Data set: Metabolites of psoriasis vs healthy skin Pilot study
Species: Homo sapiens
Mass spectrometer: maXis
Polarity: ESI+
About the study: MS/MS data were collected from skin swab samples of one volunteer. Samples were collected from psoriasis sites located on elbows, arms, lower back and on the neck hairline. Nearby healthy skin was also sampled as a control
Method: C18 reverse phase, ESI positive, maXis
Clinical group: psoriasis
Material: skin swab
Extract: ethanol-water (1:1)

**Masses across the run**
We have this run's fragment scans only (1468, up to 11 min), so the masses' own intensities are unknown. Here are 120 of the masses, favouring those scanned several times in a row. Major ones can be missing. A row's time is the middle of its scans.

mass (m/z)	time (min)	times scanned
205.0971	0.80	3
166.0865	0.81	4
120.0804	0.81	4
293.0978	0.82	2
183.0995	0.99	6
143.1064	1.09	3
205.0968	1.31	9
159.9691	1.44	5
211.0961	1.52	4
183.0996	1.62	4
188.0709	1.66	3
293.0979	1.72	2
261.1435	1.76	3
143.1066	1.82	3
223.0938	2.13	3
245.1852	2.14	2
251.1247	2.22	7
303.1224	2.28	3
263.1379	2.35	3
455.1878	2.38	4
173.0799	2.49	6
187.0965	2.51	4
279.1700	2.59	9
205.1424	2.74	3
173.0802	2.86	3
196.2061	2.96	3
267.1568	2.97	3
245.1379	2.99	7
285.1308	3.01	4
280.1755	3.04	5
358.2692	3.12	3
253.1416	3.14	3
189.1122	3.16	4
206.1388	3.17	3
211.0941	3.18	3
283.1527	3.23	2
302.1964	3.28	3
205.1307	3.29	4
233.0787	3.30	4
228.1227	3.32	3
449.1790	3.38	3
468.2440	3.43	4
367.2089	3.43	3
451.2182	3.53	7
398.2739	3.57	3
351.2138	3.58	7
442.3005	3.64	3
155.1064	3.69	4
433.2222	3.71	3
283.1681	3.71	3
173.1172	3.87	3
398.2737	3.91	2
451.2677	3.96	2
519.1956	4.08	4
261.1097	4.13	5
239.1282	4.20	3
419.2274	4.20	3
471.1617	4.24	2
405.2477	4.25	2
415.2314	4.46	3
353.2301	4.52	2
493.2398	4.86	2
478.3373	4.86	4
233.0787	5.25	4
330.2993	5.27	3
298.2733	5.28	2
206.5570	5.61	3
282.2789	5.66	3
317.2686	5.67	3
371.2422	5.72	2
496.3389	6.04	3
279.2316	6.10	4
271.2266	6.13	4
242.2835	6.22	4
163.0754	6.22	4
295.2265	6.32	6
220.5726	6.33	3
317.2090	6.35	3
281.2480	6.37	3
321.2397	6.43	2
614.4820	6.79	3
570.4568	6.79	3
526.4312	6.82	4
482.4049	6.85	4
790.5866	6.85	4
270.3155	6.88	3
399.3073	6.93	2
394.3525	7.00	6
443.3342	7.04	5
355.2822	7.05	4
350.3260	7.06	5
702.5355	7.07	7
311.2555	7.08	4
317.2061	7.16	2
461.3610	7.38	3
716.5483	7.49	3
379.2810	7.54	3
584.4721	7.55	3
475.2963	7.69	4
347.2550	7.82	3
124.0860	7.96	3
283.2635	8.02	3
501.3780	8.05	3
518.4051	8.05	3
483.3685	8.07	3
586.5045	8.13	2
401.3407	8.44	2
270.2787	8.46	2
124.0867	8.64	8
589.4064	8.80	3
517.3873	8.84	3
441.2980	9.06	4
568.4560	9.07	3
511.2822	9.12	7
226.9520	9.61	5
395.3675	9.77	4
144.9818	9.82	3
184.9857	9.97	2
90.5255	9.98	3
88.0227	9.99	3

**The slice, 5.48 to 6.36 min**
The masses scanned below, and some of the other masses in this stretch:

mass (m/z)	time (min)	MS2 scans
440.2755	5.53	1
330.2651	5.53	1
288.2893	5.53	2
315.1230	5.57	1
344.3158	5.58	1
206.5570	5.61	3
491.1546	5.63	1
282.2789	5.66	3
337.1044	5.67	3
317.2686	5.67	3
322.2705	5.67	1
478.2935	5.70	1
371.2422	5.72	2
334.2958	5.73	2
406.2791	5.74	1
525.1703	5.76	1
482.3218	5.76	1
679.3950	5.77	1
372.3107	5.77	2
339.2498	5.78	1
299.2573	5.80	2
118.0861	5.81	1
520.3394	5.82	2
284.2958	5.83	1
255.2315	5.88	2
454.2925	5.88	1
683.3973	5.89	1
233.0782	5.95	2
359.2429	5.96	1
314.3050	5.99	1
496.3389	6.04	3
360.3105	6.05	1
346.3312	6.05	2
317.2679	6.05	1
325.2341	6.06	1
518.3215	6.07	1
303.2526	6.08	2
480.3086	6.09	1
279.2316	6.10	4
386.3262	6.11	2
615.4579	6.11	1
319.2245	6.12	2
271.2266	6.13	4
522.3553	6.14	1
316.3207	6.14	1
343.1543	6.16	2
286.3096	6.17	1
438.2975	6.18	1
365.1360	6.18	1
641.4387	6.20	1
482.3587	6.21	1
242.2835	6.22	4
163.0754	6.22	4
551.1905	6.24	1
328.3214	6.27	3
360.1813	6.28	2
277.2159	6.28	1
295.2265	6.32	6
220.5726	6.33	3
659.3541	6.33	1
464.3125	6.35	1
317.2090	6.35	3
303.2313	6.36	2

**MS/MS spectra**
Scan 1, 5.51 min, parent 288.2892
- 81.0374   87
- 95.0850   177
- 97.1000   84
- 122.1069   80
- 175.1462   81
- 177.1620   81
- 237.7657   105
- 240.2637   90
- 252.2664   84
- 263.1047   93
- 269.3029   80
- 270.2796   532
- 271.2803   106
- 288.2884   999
Composition C17H38NO2+; not identified further. This scan alone may not settle the call.

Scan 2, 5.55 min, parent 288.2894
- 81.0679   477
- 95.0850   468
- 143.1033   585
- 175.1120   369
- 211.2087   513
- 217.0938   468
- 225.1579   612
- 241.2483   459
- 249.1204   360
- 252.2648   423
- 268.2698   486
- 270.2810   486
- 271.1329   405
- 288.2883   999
Composition C17H38NO2+; not identified further. This scan alone may not settle the call. Some main peaks are unassigned, so the spectrum may be mixed.

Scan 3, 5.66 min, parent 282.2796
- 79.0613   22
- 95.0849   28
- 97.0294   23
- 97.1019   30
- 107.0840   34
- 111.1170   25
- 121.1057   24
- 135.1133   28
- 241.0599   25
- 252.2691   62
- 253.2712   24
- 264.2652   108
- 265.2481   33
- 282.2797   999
Composition C18H36NO+; not identified further.

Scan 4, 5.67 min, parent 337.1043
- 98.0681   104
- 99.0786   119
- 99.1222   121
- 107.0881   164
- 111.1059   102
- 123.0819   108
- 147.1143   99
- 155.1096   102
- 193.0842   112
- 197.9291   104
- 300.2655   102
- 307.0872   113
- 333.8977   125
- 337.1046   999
Composition C18H18NaO5+; not identified further. This ion alone may not settle the call.

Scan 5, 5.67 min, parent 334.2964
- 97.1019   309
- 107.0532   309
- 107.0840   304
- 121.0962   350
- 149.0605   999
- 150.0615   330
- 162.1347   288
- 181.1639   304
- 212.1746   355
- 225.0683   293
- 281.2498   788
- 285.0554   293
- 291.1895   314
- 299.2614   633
Tentative composition C18H40NO4+. Some main peaks are unassigned, so the spectrum may be mixed.

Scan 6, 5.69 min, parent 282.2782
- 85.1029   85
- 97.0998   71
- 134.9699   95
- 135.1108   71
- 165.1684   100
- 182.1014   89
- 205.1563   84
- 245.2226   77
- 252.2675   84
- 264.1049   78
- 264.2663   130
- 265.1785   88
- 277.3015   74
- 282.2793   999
Composition C18H36NO+; not identified further. This scan alone may not settle the call.

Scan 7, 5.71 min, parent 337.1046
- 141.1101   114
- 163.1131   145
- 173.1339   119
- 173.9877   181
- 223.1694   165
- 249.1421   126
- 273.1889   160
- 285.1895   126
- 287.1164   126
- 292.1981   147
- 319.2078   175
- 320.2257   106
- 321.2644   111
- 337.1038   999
Tentative composition C18H18NaO5+. This ion alone may not settle the call.

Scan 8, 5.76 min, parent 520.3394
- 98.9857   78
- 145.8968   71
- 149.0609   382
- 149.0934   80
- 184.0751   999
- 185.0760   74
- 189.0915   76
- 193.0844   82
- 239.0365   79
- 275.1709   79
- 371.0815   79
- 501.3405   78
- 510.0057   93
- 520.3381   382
Tentative composition C26H51NO7P+. This scan alone may not settle the call. Estimated probability 0.84.
Fragment ions: 184.0751 C12H10NO+; 189.0915 C12H13O2+; 520.3381 precursor

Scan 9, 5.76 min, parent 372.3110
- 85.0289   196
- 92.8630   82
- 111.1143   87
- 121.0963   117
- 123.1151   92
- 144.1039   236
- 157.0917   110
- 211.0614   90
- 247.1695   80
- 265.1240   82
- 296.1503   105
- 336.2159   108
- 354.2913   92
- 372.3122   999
Tentative composition C21H42NO4+.

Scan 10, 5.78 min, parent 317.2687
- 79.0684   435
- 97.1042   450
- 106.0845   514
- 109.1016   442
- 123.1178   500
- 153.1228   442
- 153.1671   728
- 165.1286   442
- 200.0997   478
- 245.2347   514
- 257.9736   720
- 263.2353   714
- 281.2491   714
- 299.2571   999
Composition C18H37O4+; not identified further. Some main peaks are unassigned, so the spectrum may be mixed.

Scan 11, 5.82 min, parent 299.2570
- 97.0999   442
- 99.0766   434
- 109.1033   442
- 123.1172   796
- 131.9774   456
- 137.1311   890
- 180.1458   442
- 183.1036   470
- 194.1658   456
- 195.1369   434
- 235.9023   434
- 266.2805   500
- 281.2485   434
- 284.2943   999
Tentative composition C18H35O3+. This scan alone may not settle the call. Some main peaks are unassigned, so the spectrum may be mixed.

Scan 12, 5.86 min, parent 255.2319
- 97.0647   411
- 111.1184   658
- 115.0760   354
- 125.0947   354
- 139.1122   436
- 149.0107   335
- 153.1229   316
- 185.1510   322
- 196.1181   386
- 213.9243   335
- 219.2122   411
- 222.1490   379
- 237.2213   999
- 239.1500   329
C16H31O2+; most likely C16H30O2 as [M+H]+. No structure assigned. Some main peaks are unassigned, so the spectrum may be mixed.

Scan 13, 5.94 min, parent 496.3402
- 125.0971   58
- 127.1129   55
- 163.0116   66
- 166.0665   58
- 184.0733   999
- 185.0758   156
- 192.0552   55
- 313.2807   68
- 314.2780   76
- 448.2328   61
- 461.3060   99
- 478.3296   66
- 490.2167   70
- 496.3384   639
Lipid: LPC 16:0 (C24H50NO7P, [M+H]+). The spectrum gives chain length, not branching or attachment site.
Fragment ions: 125.0971 C8H13O+; 184.0733 C5H15NO4P+; 478.3296 C24H49NO6P+ loss of H2O; 496.3384 precursor

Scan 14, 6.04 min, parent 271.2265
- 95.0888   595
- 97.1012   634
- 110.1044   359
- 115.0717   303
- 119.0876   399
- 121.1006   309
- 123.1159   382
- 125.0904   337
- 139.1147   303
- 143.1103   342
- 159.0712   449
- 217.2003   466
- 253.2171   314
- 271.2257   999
Composition C16H31O3+; not identified further. Some main peaks are unassigned, so the spectrum may be mixed.

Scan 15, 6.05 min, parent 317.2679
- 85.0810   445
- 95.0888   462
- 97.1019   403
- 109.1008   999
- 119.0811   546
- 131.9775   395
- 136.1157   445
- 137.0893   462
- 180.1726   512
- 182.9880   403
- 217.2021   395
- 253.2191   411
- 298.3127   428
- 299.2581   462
Low-mass fragments fit 109.1008 C8H13+.

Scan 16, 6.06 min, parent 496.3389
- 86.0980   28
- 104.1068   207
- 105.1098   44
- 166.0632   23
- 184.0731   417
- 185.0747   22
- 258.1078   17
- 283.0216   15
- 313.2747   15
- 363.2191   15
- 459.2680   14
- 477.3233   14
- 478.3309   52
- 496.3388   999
lysophosphatidylcholine; LPC 16:0; C24H50NO7P; [M+H]+.
Fragment ions: 104.1068 C5H14NO+; 166.0632 C5H13NO3P+; 184.0731 C5H15NO4P+; 478.3309 C24H49NO6P+ loss of H2O; 496.3388 precursor

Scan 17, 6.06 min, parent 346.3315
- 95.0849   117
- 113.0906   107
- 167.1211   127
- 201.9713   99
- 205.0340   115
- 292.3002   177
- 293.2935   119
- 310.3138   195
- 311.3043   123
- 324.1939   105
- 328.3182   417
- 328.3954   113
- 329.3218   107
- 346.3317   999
Tentative composition C20H44NO3+.

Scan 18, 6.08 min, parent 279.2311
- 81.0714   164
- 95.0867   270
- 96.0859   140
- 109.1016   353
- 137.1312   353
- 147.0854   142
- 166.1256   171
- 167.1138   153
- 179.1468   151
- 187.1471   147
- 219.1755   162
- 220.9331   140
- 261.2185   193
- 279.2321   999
Tentative composition C18H31O2+.

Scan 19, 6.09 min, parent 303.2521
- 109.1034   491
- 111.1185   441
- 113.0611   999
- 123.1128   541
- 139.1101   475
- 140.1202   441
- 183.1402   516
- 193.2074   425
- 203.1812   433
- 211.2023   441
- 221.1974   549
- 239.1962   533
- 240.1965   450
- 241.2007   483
Tentative composition C17H35O4+. This scan alone may not settle the call. Some main peaks are unassigned, so the spectrum may be mixed.

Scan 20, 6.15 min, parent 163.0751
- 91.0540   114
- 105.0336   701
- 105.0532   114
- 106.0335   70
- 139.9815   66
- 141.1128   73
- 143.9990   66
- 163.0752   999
C10H11O2+; most likely C10H10O2 as [M+H]+. No structure assigned. Estimated probability 0.96.
Fragment ions: 91.0540 C7H7+ loss of C3H4O2; 105.0336 C7H5O+ loss of C3H6O; 163.0752 precursor
Candidates for C10H10O2 [M+H]+, with the chance of each: Allyl benzoate, C=CCOC(=O)c1ccccc1 43%; Benzoylacetone, CC(=O)CC(=O)c1ccccc1 15%; 5-ethoxy-2-benzofuran, CCOc1ccc2cocc2c1 9%; none of these 33%

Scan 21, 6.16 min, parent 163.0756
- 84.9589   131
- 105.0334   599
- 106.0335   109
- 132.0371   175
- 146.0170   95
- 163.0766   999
C10H11O2+; most likely C10H10O2 as [M+H]+. No structure assigned. Estimated probability 0.91.
Fragment ions: 105.0334 C7H5O+ loss of C3H6O; 163.0766 precursor
Candidates for C10H10O2 [M+H]+, with the chance of each: 1-hexa-1,3,5-triynoxybutan-2-ol, C#CC#CC#COCC(O)CC 28%; Benzoylacetone, CC(=O)CC(=O)c1ccccc1 15%; 1-(7-methoxycyclohepta-1,3,4,6-tetraen-1-yl)ethanone, COC1=CC=C=CC=C1C(C)=O 13%; none of these 44%

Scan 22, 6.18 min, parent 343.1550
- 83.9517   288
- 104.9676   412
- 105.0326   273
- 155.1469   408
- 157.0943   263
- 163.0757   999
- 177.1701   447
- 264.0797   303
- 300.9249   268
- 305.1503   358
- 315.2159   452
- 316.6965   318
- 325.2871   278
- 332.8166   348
C20H23O5+; most likely C20H22O5 as [M+H]+. No structure assigned. Some main peaks are unassigned, so the spectrum may be mixed.

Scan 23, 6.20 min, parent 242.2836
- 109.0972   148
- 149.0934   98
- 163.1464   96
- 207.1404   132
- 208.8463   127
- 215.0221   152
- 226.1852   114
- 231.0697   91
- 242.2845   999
Tentative composition C16H36N+. This scan alone may not settle the call.

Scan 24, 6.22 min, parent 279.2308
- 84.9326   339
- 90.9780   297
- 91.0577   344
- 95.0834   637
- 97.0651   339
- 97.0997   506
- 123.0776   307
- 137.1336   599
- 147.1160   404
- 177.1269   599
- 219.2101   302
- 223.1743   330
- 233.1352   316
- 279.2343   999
Neutral losses: C2H4O2 to 219.2101. Low-mass fragments fit 97.0651 C6H9O+.

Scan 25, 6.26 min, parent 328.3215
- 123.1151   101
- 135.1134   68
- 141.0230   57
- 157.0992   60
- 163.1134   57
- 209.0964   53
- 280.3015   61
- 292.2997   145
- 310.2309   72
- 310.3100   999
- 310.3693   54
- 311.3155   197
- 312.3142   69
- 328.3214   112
C20H42NO2+; most likely C20H41NO2 as [M+H]+. No structure assigned. Estimated probability 0.85.
Fragment ions: 292.2997 C20H38N+ loss of 2 H2O; 310.3100 C20H40NO+ loss of H2O; 328.3214 precursor
Candidates for C20H41NO2 [M+H]+, with the chance of each: N,N-Dimethylsphingosine, CCCCCCCCCCCCCC=CC(O)C(CO)N(C)C 14%; none of these 86%

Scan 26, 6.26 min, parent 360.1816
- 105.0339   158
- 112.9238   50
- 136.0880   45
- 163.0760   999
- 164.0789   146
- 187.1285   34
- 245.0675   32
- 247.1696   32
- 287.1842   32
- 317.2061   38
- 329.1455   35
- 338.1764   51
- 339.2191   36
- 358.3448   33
Composition C20H26NO5+; not identified further. This scan alone may not settle the call. Estimated probability 0.91.
Fragment ions: 105.0339 C7H5O+; 163.0760 C10H11O2+

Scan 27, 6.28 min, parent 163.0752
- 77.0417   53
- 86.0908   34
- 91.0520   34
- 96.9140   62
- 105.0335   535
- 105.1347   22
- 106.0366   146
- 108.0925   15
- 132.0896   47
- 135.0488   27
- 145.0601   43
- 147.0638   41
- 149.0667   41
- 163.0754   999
Composition C10H11O2+; not identified further. This scan alone may not settle the call. Estimated probability 0.97.
Fragment ions: 105.0335 C7H5O+ loss of C3H6O; 163.0754 precursor
Candidates for C10H10O2 [M+H]+, with the chance of each: Benzoylacetone, CC(=O)CC(=O)c1ccccc1 37%; Allyl benzoate, C=CCOC(=O)c1ccccc1 16%; none of these 47%

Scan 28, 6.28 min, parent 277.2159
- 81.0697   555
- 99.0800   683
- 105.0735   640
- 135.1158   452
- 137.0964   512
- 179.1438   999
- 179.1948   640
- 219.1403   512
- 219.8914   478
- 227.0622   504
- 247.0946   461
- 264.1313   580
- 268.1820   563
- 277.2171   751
Composition C18H29O2+; not identified further. Some main peaks are unassigned, so the spectrum may be mixed.

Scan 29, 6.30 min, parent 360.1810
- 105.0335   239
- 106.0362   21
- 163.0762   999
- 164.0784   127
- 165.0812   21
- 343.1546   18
Composition C20H26NO5+; not identified further. This scan alone may not settle the call. Estimated probability 0.92.
Fragment ions: 105.0335 C7H5O+; 163.0762 C10H11O2+

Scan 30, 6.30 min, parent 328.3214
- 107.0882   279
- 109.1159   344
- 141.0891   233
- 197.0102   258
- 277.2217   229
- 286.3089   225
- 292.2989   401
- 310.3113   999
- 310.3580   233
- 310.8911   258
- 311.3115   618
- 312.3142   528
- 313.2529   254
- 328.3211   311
Composition C20H42NO2+; not identified further. Some main peaks are unassigned, so the spectrum may be mixed.

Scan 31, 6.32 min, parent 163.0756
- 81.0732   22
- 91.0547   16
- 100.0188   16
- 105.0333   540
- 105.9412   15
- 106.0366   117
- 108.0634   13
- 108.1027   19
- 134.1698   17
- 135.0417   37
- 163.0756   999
Composition C10H11O2+; not identified further. This scan alone may not settle the call. Estimated probability 0.98.
Fragment ions: 105.0333 C7H5O+ loss of C3H6O; 163.0756 precursor
Candidates for C10H10O2 [M+H]+, with the chance of each: Benzoylacetone, CC(=O)CC(=O)c1ccccc1 37%; Allyl benzoate, C=CCOC(=O)c1ccccc1 16%; none of these 47%

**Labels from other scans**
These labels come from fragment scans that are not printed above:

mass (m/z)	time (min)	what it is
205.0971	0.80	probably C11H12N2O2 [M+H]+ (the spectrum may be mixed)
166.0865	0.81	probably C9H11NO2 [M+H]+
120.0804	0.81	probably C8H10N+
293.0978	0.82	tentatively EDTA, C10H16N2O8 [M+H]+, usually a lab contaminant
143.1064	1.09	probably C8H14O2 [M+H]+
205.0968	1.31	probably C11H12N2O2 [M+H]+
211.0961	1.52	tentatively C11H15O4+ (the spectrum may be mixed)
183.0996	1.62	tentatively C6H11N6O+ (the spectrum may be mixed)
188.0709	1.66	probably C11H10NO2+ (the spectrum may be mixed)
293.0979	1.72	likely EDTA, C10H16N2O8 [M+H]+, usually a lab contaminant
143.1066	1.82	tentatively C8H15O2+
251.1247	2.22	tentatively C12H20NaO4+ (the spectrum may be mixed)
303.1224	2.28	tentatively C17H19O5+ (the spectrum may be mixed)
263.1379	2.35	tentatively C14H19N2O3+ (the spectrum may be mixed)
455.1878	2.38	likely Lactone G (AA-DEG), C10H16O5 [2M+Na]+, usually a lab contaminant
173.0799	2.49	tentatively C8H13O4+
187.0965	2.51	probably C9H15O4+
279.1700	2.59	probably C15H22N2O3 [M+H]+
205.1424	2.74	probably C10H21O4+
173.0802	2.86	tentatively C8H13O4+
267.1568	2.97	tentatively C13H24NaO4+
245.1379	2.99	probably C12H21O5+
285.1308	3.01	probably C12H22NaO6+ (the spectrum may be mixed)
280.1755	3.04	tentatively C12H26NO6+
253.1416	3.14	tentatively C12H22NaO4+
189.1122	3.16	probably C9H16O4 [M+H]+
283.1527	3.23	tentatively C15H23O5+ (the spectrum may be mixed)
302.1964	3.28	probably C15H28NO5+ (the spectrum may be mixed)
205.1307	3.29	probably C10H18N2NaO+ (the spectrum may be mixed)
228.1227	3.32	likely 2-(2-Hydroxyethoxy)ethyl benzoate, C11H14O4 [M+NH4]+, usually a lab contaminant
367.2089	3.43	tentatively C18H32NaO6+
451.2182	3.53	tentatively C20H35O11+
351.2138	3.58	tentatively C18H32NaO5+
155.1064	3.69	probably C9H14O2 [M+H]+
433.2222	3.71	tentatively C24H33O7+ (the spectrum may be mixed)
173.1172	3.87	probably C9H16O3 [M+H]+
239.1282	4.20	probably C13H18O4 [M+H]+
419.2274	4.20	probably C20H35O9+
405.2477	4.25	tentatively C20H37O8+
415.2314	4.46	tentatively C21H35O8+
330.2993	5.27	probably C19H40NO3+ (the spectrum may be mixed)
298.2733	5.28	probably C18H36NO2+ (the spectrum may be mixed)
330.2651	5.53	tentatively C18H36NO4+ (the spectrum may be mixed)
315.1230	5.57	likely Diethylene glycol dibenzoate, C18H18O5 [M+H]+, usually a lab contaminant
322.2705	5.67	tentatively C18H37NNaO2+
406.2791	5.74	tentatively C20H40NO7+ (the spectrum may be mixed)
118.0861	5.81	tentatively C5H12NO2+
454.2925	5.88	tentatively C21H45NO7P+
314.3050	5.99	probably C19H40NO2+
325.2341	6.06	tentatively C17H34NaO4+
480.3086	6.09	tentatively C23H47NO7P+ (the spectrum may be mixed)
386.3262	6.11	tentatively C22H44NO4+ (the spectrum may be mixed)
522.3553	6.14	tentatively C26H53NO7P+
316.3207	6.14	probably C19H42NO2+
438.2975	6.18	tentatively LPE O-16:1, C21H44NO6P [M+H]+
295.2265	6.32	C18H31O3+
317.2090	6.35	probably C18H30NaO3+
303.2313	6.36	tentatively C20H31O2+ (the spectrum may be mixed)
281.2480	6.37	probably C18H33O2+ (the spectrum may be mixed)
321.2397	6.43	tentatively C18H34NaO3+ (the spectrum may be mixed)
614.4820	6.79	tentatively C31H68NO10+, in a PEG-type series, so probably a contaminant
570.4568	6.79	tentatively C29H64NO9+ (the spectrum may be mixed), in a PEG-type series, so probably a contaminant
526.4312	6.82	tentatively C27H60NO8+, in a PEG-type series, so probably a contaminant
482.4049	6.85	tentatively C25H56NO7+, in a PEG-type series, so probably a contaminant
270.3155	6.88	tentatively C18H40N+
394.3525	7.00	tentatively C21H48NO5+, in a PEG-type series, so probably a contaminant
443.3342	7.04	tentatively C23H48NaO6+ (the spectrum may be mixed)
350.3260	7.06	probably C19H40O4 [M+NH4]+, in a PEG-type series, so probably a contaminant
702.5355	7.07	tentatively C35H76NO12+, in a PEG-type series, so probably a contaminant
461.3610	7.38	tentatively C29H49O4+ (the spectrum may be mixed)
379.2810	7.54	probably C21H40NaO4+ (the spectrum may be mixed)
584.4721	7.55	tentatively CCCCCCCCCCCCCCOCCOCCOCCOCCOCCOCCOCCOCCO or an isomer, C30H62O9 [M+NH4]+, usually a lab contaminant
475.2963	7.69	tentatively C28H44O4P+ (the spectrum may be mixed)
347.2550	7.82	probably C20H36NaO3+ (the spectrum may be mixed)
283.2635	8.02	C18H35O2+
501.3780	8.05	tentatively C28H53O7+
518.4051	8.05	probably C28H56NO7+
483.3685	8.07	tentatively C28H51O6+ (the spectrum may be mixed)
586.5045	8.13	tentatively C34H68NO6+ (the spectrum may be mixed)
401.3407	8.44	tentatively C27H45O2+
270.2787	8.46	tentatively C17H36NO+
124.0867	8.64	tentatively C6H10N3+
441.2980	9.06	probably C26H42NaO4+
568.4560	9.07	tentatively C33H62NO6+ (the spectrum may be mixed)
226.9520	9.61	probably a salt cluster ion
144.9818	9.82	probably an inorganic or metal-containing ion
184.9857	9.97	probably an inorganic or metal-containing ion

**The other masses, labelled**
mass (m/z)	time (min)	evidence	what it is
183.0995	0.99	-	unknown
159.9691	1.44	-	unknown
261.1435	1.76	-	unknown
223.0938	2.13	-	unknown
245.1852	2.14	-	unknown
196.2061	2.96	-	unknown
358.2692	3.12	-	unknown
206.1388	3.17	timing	probably [M+NH4]+ of the molecule that gives 189.1122 (C9H16O4)
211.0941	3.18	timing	probably [M+Na]+ of the molecule that gives 189.1122 (C9H16O4)
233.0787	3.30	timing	probably [M+Na]+ of the molecule that gives 228.1227 (likely 2-(2-Hydroxyethoxy)ethyl benzoate), usually a lab contaminant
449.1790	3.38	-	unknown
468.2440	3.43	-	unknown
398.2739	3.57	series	likely an ethoxylated polymer, in a series with steps of C2H4O
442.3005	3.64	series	likely an ethoxylated polymer, in a series with steps of C2H4O
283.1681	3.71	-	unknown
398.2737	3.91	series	likely an ethoxylated polymer, in a series with steps of C2H4O
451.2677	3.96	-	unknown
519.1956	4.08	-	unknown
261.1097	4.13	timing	probably [M+Na]+ of the molecule that gives 239.1282 (C13H18O4)
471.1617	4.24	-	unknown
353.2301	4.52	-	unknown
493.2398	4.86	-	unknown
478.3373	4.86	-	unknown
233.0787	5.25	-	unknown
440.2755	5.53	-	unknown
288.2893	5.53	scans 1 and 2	probably C17H38NO2+
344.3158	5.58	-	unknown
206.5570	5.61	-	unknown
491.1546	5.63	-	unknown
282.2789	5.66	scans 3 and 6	probably C18H36NO+
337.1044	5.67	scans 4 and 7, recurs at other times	probably C18H18NaO5+ (perhaps background, or a peak's tail)
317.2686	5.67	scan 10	probably C18H37O4+ (the spectrum may be mixed)
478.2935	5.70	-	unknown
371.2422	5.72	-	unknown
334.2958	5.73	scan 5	tentatively C18H40NO4+ (the spectrum may be mixed)
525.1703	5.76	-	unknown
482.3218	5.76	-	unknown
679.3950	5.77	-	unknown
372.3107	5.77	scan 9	tentatively C21H42NO4+
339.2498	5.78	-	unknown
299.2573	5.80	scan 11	tentatively C18H35O3+ (the spectrum may be mixed)
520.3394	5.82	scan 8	tentatively C26H51NO7P+
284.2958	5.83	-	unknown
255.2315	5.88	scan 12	probably C16H30O2 [M+H]+ (the spectrum may be mixed)
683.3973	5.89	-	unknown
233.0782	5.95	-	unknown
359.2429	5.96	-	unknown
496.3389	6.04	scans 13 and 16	LPC 16:0, C24H50NO7P [M+H]+
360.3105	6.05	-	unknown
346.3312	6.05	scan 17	tentatively C20H44NO3+
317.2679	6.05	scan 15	unknown
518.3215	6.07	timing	probably [M+Na]+ of the molecule that gives 496.3389 (LPC 16:0)
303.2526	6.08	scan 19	tentatively C17H35O4+ (the spectrum may be mixed)
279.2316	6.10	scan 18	tentatively C18H31O2+
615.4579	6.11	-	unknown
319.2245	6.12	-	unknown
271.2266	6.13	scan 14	probably C16H31O3+ (the spectrum may be mixed)
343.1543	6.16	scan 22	probably C20H22O5 [M+H]+ (the spectrum may be mixed)
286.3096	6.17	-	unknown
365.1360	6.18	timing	probably [M+Na]+ of the molecule that gives 343.1543 (C20H22O5)
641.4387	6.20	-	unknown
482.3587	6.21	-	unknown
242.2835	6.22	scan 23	tentatively C16H36N+
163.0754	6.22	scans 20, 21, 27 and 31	probably C10H10O2 [M+H]+
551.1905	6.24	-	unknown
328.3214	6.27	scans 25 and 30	probably C20H41NO2 [M+H]+
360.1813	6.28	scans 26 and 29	probably C20H26NO5+
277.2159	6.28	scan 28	probably C18H29O2+ (the spectrum may be mixed)
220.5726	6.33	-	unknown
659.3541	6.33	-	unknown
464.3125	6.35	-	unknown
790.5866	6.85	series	likely an ethoxylated polymer, in a series with steps of C2H4O
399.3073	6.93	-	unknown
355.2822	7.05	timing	probably [M+Na]+ of the molecule that gives 350.3260 (C19H40O4), in a PEG-type series, so probably a contaminant
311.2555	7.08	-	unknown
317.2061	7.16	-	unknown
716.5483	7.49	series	likely an ethoxylated polymer, in a series with steps of C2H4O
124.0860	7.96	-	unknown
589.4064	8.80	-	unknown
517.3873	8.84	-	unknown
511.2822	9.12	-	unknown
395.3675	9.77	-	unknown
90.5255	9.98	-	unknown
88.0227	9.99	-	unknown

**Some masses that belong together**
- At 3.16 min, 3 masses probably come from one molecule, C9H16O4: 189.1122 [M+H]+, 211.0941 [M+Na]+ and 206.1388 [M+NH4]+.
- At 3.32 min, 2 masses probably come from one molecule, likely 2-(2-Hydroxyethoxy)ethyl benzoate (C11H14O4), usually a lab contaminant: 228.1227 [M+NH4]+ and 233.0787 [M+Na]+.
- At 4.20 min, 2 masses probably come from one molecule, C13H18O4: 239.1282 [M+H]+ and 261.1097 [M+Na]+.
- At 6.04 min, 2 masses probably come from one molecule, LPC 16:0 (C24H50NO7P): 496.3389 [M+H]+ and 518.3215 [M+Na]+.
- At 6.16 min, 2 masses probably come from one molecule, C20H22O5: 343.1543 [M+H]+ and 365.1360 [M+Na]+.
- At 7.06 min, 2 masses probably come from one molecule, C19H40O4, in a PEG-type series, so probably a contaminant: 350.3260 [M+NH4]+ and 355.2822 [M+Na]+.